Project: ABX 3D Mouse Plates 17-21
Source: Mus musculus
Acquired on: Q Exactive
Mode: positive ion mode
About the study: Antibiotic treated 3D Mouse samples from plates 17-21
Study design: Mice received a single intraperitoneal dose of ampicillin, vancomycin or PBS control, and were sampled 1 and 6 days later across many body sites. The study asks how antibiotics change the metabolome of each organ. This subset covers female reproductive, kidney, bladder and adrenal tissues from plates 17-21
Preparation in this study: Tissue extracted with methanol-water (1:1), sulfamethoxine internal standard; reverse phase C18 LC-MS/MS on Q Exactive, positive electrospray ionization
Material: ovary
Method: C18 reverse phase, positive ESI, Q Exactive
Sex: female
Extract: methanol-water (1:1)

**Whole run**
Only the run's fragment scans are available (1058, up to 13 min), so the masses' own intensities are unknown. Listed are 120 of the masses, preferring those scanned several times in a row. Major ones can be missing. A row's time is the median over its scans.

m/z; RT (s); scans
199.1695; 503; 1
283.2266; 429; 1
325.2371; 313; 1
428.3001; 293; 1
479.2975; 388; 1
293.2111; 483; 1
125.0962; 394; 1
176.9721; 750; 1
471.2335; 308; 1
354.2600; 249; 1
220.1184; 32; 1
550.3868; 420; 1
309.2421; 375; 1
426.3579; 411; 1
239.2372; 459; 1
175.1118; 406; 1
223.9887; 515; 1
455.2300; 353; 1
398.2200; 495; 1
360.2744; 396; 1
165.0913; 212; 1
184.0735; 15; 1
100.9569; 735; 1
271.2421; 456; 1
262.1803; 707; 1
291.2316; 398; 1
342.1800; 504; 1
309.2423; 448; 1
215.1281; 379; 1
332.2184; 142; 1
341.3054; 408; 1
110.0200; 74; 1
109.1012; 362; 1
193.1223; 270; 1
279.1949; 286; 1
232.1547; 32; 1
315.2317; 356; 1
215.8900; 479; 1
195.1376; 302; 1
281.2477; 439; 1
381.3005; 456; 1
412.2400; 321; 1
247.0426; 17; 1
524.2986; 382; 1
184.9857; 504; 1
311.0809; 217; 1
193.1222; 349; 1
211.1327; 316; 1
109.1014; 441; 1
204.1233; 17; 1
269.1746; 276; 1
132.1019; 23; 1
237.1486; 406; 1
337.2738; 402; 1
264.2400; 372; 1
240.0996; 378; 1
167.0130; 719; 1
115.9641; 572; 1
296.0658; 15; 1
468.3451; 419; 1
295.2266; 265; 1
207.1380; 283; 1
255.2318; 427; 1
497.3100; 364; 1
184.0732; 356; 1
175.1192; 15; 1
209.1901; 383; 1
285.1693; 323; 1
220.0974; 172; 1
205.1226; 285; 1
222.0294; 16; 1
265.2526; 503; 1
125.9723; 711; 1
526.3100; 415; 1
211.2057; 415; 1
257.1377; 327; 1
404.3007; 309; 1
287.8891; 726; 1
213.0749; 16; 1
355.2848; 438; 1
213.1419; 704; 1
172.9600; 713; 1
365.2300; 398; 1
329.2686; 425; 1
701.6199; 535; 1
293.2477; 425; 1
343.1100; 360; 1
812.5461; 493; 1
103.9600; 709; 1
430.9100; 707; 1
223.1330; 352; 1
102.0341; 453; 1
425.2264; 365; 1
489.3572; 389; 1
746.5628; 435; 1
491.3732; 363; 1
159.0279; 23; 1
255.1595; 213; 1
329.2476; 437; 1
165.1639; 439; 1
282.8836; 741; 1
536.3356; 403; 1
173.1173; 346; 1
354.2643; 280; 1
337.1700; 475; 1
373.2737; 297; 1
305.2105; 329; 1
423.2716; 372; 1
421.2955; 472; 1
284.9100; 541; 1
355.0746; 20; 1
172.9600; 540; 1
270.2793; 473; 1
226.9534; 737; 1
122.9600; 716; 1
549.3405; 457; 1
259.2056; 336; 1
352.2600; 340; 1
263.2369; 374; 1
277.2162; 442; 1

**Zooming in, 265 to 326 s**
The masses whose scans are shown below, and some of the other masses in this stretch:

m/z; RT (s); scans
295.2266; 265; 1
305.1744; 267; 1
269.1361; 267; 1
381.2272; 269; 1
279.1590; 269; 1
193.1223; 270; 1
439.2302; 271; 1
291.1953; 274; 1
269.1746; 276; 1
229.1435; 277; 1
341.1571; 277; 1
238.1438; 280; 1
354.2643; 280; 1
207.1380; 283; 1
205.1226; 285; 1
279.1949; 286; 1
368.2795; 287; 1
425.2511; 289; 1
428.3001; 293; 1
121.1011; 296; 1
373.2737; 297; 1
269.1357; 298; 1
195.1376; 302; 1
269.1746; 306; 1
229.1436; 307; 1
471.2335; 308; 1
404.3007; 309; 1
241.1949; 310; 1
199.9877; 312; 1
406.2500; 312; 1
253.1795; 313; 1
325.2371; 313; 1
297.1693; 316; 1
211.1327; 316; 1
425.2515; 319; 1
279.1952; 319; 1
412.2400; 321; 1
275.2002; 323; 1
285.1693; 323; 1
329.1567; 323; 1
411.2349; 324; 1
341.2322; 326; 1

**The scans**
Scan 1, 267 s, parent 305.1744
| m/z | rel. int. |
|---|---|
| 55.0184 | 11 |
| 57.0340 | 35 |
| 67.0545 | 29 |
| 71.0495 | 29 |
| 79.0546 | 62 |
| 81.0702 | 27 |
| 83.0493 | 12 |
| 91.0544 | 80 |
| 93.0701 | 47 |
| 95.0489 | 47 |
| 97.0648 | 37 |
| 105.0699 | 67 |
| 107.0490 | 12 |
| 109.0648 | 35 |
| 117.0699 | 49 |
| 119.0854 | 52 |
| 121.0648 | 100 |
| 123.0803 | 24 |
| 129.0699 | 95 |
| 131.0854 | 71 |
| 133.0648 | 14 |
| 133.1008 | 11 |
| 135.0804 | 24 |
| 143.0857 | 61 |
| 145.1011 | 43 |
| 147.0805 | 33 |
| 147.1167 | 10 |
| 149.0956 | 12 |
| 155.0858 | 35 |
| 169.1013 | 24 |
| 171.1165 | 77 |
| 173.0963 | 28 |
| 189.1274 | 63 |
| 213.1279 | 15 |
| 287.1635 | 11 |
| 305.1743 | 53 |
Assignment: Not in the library, but it fragments like 4-Androsten-11beta-ol-3,17-dione (CC12CC(O)C3C(CC=C4CC(=O)CCC43C)C1CCC2=O) offset by +1.9793 = +O -CH2. So [M+H]+ of C18H24O4. The scaffold is a hypothesis.
Peak formulas, by exact mass: 305.1743 C18H25O4+ (precursor) | 173.0963 C12H13O+ | 171.1165 C13H15+ | 169.1013 C13H13+ | 155.0858 C12H11+ | 149.0956 C10H13O+ | 147.1167 C11H15+ | 147.0805 C10H11O+ | 145.1011 C11H13+ | 143.0857 C11H11+ | 135.0804 C9H11O+ | 133.1008 C10H13+ | 133.0648 C9H9O+ | 131.0854 C10H11+ | 129.0699 C10H9+ | 123.0803 C8H11O+ | 121.0648 C8H9O+ | 119.0854 C9H11+ | 117.0699 C9H9+ | 109.0648 C7H9O+ | 107.0490 C7H7O+ | 105.0699 C8H9+ | 97.0648 C6H9O+ | 95.0489 C6H7O+ | 93.0701 C7H9+ | 91.0544 C7H7+ | 83.0493 C5H7O+ | 81.0702 C6H9+ | 79.0546 C6H7+ | 71.0495 C4H7O+ | 67.0545 C5H7+ | 57.0340 C3H5O+ | 55.0184 C3H3O+

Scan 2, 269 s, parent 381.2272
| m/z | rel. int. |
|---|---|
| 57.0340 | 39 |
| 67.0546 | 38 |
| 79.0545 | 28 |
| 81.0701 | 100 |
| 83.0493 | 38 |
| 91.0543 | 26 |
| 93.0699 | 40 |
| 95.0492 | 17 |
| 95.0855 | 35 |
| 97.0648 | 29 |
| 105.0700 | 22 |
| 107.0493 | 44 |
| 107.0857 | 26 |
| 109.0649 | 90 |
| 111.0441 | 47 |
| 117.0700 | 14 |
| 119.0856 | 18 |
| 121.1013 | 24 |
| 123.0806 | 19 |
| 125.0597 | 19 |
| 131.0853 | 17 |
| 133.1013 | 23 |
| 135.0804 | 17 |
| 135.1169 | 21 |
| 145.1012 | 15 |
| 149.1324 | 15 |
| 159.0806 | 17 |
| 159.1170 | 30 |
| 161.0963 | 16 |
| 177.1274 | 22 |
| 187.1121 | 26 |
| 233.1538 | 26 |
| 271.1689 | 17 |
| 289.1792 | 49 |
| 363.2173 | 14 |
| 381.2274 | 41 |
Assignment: Composition C21H33O6+; not identified further.
Peak formulas, by exact mass: 381.2274 C21H33O6+ (precursor) | 363.2173 C21H31O5+ | 289.1792 C18H25O3+ | 271.1689 C18H23O2+ | 233.1538 C15H21O2+ | 187.1121 C13H15O+ | 177.1274 C12H17O+ | 161.0963 C11H13O+ | 159.1170 C12H15+ | 159.0806 C11H11O+ | 149.1324 C11H17+ | 145.1012 C11H13+ | 135.1169 C10H15+ | 135.0804 C9H11O+ | 133.1013 C10H13+ | 131.0853 C10H11+ | 125.0597 C7H9O2+ | 123.0806 C8H11O+ | 121.1013 C9H13+ | 119.0856 C9H11+ | 117.0700 C9H9+ | 111.0441 C6H7O2+ | 109.0649 C7H9O+ | 107.0857 C8H11+ | 107.0493 C7H7O+ | 105.0700 C8H9+ | 97.0648 C6H9O+ | 95.0855 C7H11+ | 95.0492 C6H7O+ | 93.0699 C7H9+ | 91.0543 C7H7+ | 83.0493 C5H7O+ | 81.0701 C6H9+ | 79.0545 C6H7+ | 67.0546 C5H7+ | 57.0340 C3H5O+

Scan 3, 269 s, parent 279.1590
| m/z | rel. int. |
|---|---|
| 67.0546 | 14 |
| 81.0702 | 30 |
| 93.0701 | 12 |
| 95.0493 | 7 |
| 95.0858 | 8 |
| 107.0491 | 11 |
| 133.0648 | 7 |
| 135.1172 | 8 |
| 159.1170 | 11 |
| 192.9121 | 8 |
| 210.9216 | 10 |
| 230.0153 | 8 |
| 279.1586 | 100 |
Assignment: Composition C16H23O4+; not identified further.
Peak formulas, by exact mass: 279.1586 C16H23O4+ (precursor) | 159.1170 C12H15+ | 135.1172 C10H15+ | 133.0648 C9H9O+ | 107.0491 C7H7O+ | 95.0858 C7H11+ | 95.0493 C6H7O+ | 93.0701 C7H9+ | 81.0702 C6H9+ | 67.0546 C5H7+

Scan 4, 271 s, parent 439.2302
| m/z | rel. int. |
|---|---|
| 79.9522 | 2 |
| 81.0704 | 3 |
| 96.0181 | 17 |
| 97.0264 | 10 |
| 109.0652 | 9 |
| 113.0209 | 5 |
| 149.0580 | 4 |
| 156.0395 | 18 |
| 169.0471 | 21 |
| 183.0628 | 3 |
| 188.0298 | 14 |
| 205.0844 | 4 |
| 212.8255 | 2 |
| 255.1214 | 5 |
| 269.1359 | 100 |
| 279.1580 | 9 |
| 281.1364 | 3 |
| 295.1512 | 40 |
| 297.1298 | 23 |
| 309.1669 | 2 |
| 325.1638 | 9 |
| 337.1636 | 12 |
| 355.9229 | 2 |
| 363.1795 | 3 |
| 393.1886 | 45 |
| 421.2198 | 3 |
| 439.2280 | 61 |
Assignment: Ion C21H36NaO8+, likely [M+Na]+ of C21H36O8; structure open.
Peak formulas, by exact mass: 439.2280 C21H36NaO8+ (precursor) | 393.1886 C19H30NaO7+ | 337.1636 C18H25O6+ | 325.1638 C17H25O6+ | 295.1512 C14H24NaO5+ | 269.1359 C12H22NaO5+ | 255.1214 C11H20NaO5+ | 205.0844 C10H14NaO3+ | 169.0471 C6H10NaO4+ | 149.0580 C7H10NaO2+ | 113.0209 C3H6NaO3+ | 109.0652 C7H9O+ | 97.0264 C3H6NaO2+

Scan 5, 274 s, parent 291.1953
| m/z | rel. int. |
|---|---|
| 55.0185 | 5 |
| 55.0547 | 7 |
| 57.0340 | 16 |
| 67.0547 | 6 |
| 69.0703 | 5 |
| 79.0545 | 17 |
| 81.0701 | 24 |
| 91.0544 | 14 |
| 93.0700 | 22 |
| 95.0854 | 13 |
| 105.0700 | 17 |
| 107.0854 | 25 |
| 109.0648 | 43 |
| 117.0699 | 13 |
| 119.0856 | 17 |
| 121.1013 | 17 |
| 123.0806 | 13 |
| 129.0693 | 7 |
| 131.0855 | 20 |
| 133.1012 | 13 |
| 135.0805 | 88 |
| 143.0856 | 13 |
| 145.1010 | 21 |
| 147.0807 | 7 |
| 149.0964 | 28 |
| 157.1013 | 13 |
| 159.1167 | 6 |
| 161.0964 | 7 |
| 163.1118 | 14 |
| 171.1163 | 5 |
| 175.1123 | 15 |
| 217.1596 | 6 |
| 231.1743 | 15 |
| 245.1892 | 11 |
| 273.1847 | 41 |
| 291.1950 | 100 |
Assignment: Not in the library, but it fragments like Normethandrone (CC1(O)CCC2C3CCC4=CC(=O)CCC4C3CCC21C) offset by +1.9793 = +O -CH2. Likely C18H26O3, observed as [M+H]+. The link is tentative.
Peak formulas, by exact mass: 291.1950 C18H27O3+ (precursor) | 273.1847 C18H25O2+ | 231.1743 C16H23O+ | 175.1123 C12H15O+ | 171.1163 C13H15+ | 163.1118 C11H15O+ | 161.0964 C11H13O+ | 159.1167 C12H15+ | 157.1013 C12H13+ | 149.0964 C10H13O+ | 147.0807 C10H11O+ | 145.1010 C11H13+ | 143.0856 C11H11+ | 135.0805 C9H11O+ | 133.1012 C10H13+ | 131.0855 C10H11+ | 129.0693 C10H9+ | 123.0806 C8H11O+ | 121.1013 C9H13+ | 119.0856 C9H11+ | 117.0699 C9H9+ | 109.0648 C7H9O+ | 107.0854 C8H11+ | 105.0700 C8H9+ | 95.0854 C7H11+ | 93.0700 C7H9+ | 91.0544 C7H7+ | 81.0701 C6H9+ | 79.0545 C6H7+ | 69.0703 C5H9+ | 67.0547 C5H7+

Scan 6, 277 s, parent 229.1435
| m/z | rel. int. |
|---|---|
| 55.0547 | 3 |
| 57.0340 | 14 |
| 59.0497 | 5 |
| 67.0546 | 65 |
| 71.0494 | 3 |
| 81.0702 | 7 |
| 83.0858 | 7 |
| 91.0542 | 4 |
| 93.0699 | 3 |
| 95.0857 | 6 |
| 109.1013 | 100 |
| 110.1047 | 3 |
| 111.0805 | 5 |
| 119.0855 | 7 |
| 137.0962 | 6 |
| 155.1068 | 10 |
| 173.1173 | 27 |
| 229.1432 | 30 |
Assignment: Ion C12H21O4+, likely [M+H]+ of C12H20O4; structure open.
Peak formulas, by exact mass: 229.1432 C12H21O4+ (precursor) | 173.1173 C9H17O3+ | 155.1068 C9H15O2+ | 137.0962 C9H13O+ | 119.0855 C9H11+ | 111.0805 C7H11O+ | 109.1013 C8H13+ | 95.0857 C7H11+ | 83.0858 C6H11+ | 81.0702 C6H9+ | 67.0546 C5H7+ | 59.0497 C3H7O+ | 57.0340 C3H5O+

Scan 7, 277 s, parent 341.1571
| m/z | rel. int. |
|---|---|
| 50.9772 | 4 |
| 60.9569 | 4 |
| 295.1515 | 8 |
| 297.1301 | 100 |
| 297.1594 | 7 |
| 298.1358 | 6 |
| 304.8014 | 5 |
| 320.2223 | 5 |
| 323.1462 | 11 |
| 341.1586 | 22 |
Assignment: Best ion formula, uncertain: C15H26NaO7+.
Peak formulas, by exact mass: 341.1586 C15H26NaO7+ (precursor) | 323.1462 C15H24NaO6+ | 297.1301 C13H22NaO6+ | 295.1515 C14H24NaO5+

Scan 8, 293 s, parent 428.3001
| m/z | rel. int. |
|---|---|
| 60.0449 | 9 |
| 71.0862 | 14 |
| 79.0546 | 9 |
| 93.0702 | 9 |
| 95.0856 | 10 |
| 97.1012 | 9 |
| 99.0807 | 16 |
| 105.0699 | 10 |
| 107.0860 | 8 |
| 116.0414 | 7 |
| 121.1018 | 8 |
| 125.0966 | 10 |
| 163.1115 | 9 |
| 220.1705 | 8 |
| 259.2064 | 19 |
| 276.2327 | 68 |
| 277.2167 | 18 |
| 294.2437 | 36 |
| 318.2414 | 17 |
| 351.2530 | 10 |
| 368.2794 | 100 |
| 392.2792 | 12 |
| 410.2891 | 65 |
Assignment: Composition C23H42NO6+; not identified further.
Peak formulas, by exact mass: 410.2891 C23H40NO5+ | 392.2792 C23H38NO4+ | 368.2794 C21H38NO4+ | 351.2530 C21H35O4+ | 294.2437 C18H32NO2+ | 277.2167 C18H29O2+ | 276.2327 C18H30NO+ | 220.1705 C14H22NO+ | 163.1115 C11H15O+ | 125.0966 C8H13O+ | 121.1018 C9H13+ | 107.0860 C8H11+ | 105.0699 C8H9+ | 99.0807 C6H11O+ | 97.1012 C7H13+ | 95.0856 C7H11+ | 93.0702 C7H9+ | 79.0546 C6H7+ | 71.0862 C5H11+ | 60.0449 C2H6NO+

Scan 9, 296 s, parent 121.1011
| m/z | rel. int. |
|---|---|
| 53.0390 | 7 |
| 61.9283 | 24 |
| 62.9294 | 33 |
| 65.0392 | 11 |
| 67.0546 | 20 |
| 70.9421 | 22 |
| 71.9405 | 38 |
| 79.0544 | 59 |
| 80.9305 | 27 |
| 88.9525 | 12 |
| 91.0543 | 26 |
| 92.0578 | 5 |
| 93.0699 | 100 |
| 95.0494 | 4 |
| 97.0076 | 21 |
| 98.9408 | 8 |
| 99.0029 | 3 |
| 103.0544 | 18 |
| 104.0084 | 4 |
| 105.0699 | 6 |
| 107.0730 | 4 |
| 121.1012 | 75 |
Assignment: Composition C9H13+; not identified further.
Peak formulas, by exact mass: 121.1012 C9H13+ (precursor) | 105.0699 C8H9+ | 93.0699 C7H9+ | 91.0543 C7H7+ | 79.0544 C6H7+ | 67.0546 C5H7+ | 65.0392 C5H5+ | 53.0390 C4H5+

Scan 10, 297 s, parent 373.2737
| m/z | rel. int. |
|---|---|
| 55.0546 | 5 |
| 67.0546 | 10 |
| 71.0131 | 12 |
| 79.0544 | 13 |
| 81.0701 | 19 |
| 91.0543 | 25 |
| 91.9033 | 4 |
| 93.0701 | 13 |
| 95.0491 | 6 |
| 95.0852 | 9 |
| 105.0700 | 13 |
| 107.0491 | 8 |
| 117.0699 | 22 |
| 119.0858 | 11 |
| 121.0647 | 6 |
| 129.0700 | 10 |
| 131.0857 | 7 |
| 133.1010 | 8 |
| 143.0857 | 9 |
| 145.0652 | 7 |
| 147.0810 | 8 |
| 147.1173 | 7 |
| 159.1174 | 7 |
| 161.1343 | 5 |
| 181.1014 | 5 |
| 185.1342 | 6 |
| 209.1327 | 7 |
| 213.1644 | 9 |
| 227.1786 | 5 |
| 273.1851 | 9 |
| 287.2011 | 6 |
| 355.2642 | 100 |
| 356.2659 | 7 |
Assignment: Level 3: related to the [M+H-H2O]+ ion of Prostaglandin A1, CCCCCC(O)C=CC1C=CC(=O)C1CCCCCCC(=O)O, with +C4H6 (+54.0470 Da). Ion formula C24H37O3+. The formula is firmer than the structure.
Peak formulas, by exact mass: 355.2642 C24H35O2+ | 213.1644 C16H21+ | 159.1174 C12H15+ | 147.1173 C11H15+ | 147.0810 C10H11O+ | 145.0652 C10H9O+ | 143.0857 C11H11+ | 133.1010 C10H13+ | 131.0857 C10H11+ | 129.0700 C10H9+ | 121.0647 C8H9O+ | 119.0858 C9H11+ | 117.0699 C9H9+ | 107.0491 C7H7O+ | 105.0700 C8H9+ | 95.0852 C7H11+ | 95.0491 C6H7O+ | 93.0701 C7H9+ | 91.0543 C7H7+ | 81.0701 C6H9+ | 79.0544 C6H7+ | 67.0546 C5H7+ | 55.0546 C4H7+

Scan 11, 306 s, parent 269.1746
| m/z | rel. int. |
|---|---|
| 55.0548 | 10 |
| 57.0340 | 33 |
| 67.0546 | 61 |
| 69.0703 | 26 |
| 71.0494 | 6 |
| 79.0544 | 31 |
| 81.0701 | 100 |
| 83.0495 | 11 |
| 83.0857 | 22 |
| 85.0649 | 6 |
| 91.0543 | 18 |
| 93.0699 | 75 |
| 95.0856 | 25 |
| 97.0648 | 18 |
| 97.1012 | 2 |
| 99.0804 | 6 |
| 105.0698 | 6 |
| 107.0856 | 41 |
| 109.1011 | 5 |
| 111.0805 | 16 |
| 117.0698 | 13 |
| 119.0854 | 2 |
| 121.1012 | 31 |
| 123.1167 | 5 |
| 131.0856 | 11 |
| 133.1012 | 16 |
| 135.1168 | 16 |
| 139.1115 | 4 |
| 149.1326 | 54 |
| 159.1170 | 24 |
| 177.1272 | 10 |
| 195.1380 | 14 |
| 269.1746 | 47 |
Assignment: Composition C15H25O4+; not identified further.
Peak formulas, by exact mass: 269.1746 C15H25O4+ (precursor) | 195.1380 C12H19O2+ | 177.1272 C12H17O+ | 159.1170 C12H15+ | 149.1326 C11H17+ | 135.1168 C10H15+ | 133.1012 C10H13+ | 131.0856 C10H11+ | 123.1167 C9H15+ | 121.1012 C9H13+ | 117.0698 C9H9+ | 111.0805 C7H11O+ | 109.1011 C8H13+ | 107.0856 C8H11+ | 105.0698 C8H9+ | 99.0804 C6H11O+ | 97.0648 C6H9O+ | 95.0856 C7H11+ | 93.0699 C7H9+ | 91.0543 C7H7+ | 85.0649 C5H9O+ | 83.0857 C6H11+ | 83.0495 C5H7O+ | 81.0701 C6H9+ | 79.0544 C6H7+ | 71.0494 C4H7O+ | 69.0703 C5H9+ | 67.0546 C5H7+ | 57.0340 C3H5O+ | 55.0548 C4H7+

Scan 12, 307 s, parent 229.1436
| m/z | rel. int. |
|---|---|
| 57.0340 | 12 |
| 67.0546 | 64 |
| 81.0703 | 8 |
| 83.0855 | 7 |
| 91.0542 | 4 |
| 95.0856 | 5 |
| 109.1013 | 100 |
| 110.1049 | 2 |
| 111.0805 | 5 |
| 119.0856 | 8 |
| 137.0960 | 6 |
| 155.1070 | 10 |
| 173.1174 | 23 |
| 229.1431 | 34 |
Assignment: Composition C12H21O4+; not identified further.
Peak formulas, by exact mass: 229.1431 C12H21O4+ (precursor) | 173.1174 C9H17O3+ | 155.1070 C9H15O2+ | 137.0960 C9H13O+ | 119.0856 C9H11+ | 111.0805 C7H11O+ | 109.1013 C8H13+ | 95.0856 C7H11+ | 91.0542 C7H7+ | 83.0855 C6H11+ | 81.0703 C6H9+ | 67.0546 C5H7+ | 57.0340 C3H5O+

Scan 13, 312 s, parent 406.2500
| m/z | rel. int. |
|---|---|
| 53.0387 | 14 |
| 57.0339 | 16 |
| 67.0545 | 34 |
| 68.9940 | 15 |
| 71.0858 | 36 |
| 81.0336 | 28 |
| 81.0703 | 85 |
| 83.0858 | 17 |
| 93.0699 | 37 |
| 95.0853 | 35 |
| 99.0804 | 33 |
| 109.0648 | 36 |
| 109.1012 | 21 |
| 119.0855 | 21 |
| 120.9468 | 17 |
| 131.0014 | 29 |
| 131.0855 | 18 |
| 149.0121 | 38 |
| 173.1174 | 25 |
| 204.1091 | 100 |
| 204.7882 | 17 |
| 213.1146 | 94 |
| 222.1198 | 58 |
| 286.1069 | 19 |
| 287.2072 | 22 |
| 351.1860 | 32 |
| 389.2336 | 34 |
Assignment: Low-mass fragments fit 173.1174 C9H17O3+, 131.0855 C10H11+, 119.0855 C9H11+, 109.1012 C8H13+, 109.0648 C7H9O+, 99.0804 C6H11O+, 95.0853 C7H11+, 93.0699 C7H9+, 83.0858 C6H11+, 81.0703 C6H9+, 81.0336 C5H5O+, 71.0858 C5H11+, 67.0545 C5H7+, 57.0339 C3H5O+, 53.0387 C4H5+. No confident formula. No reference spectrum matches.

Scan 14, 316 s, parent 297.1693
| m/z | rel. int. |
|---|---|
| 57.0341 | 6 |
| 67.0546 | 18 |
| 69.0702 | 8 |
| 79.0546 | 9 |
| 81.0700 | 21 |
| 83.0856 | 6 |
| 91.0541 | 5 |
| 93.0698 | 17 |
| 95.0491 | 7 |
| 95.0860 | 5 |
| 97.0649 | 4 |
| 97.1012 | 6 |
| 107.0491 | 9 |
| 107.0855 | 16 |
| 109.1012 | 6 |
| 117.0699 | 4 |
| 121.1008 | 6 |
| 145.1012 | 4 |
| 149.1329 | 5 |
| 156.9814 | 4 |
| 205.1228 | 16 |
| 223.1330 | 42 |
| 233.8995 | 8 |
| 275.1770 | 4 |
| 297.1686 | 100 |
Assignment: Composition C16H25O5+; not identified further.
Peak formulas, by exact mass: 297.1686 C16H25O5+ (precursor) | 223.1330 C13H19O3+ | 205.1228 C13H17O2+ | 149.1329 C11H17+ | 145.1012 C11H13+ | 121.1008 C9H13+ | 117.0699 C9H9+ | 109.1012 C8H13+ | 107.0855 C8H11+ | 107.0491 C7H7O+ | 97.1012 C7H13+ | 97.0649 C6H9O+ | 95.0860 C7H11+ | 95.0491 C6H7O+ | 93.0698 C7H9+ | 91.0541 C7H7+ | 83.0856 C6H11+ | 81.0700 C6H9+ | 79.0546 C6H7+ | 69.0702 C5H9+ | 67.0546 C5H7+ | 57.0341 C3H5O+

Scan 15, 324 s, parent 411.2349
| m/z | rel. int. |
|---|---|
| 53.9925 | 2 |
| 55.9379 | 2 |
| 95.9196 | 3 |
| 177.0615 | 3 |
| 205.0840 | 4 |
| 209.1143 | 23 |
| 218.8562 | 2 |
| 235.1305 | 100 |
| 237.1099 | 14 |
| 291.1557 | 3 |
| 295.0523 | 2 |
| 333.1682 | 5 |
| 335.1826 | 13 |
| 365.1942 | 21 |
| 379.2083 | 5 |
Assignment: Neutral losses: C2H6O to 365.1942. Tentative formulas, best first: C20H36NaO7+ 0.41. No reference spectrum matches.

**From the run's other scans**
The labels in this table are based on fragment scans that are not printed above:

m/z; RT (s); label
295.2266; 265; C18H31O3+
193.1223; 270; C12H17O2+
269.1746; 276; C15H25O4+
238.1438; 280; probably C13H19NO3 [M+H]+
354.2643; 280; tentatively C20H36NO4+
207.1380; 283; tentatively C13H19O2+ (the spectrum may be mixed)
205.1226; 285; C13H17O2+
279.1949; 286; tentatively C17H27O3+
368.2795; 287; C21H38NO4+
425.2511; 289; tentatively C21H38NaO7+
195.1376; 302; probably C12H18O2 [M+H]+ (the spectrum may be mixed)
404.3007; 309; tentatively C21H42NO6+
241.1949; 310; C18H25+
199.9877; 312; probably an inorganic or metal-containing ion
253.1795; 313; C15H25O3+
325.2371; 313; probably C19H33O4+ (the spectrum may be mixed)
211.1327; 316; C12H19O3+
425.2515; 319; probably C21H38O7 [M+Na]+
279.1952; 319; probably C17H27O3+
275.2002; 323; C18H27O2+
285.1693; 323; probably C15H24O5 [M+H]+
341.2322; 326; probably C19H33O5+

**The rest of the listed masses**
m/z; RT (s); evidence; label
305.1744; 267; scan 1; probably C18H24O4 [M+H]+
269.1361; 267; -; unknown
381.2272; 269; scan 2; C21H33O6+
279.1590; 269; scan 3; C16H23O4+
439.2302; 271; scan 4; probably C21H36O8 [M+Na]+
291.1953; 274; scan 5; probably C18H26O3 [M+H]+
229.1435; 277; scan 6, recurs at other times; probably C12H20O4 [M+H]+ (perhaps background, or a peak's tail)
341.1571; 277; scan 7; tentatively C15H26NaO7+
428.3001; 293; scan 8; C23H42NO6+
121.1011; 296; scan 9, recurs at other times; C9H13+ (perhaps background, or a peak's tail)
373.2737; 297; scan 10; C24H37O3+
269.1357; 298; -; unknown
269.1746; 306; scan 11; C15H25O4+
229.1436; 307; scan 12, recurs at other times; C12H21O4+ (perhaps background, or a peak's tail)
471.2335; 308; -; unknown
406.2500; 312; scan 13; unknown
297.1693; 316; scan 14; C16H25O5+
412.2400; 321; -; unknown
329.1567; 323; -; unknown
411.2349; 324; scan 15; unknown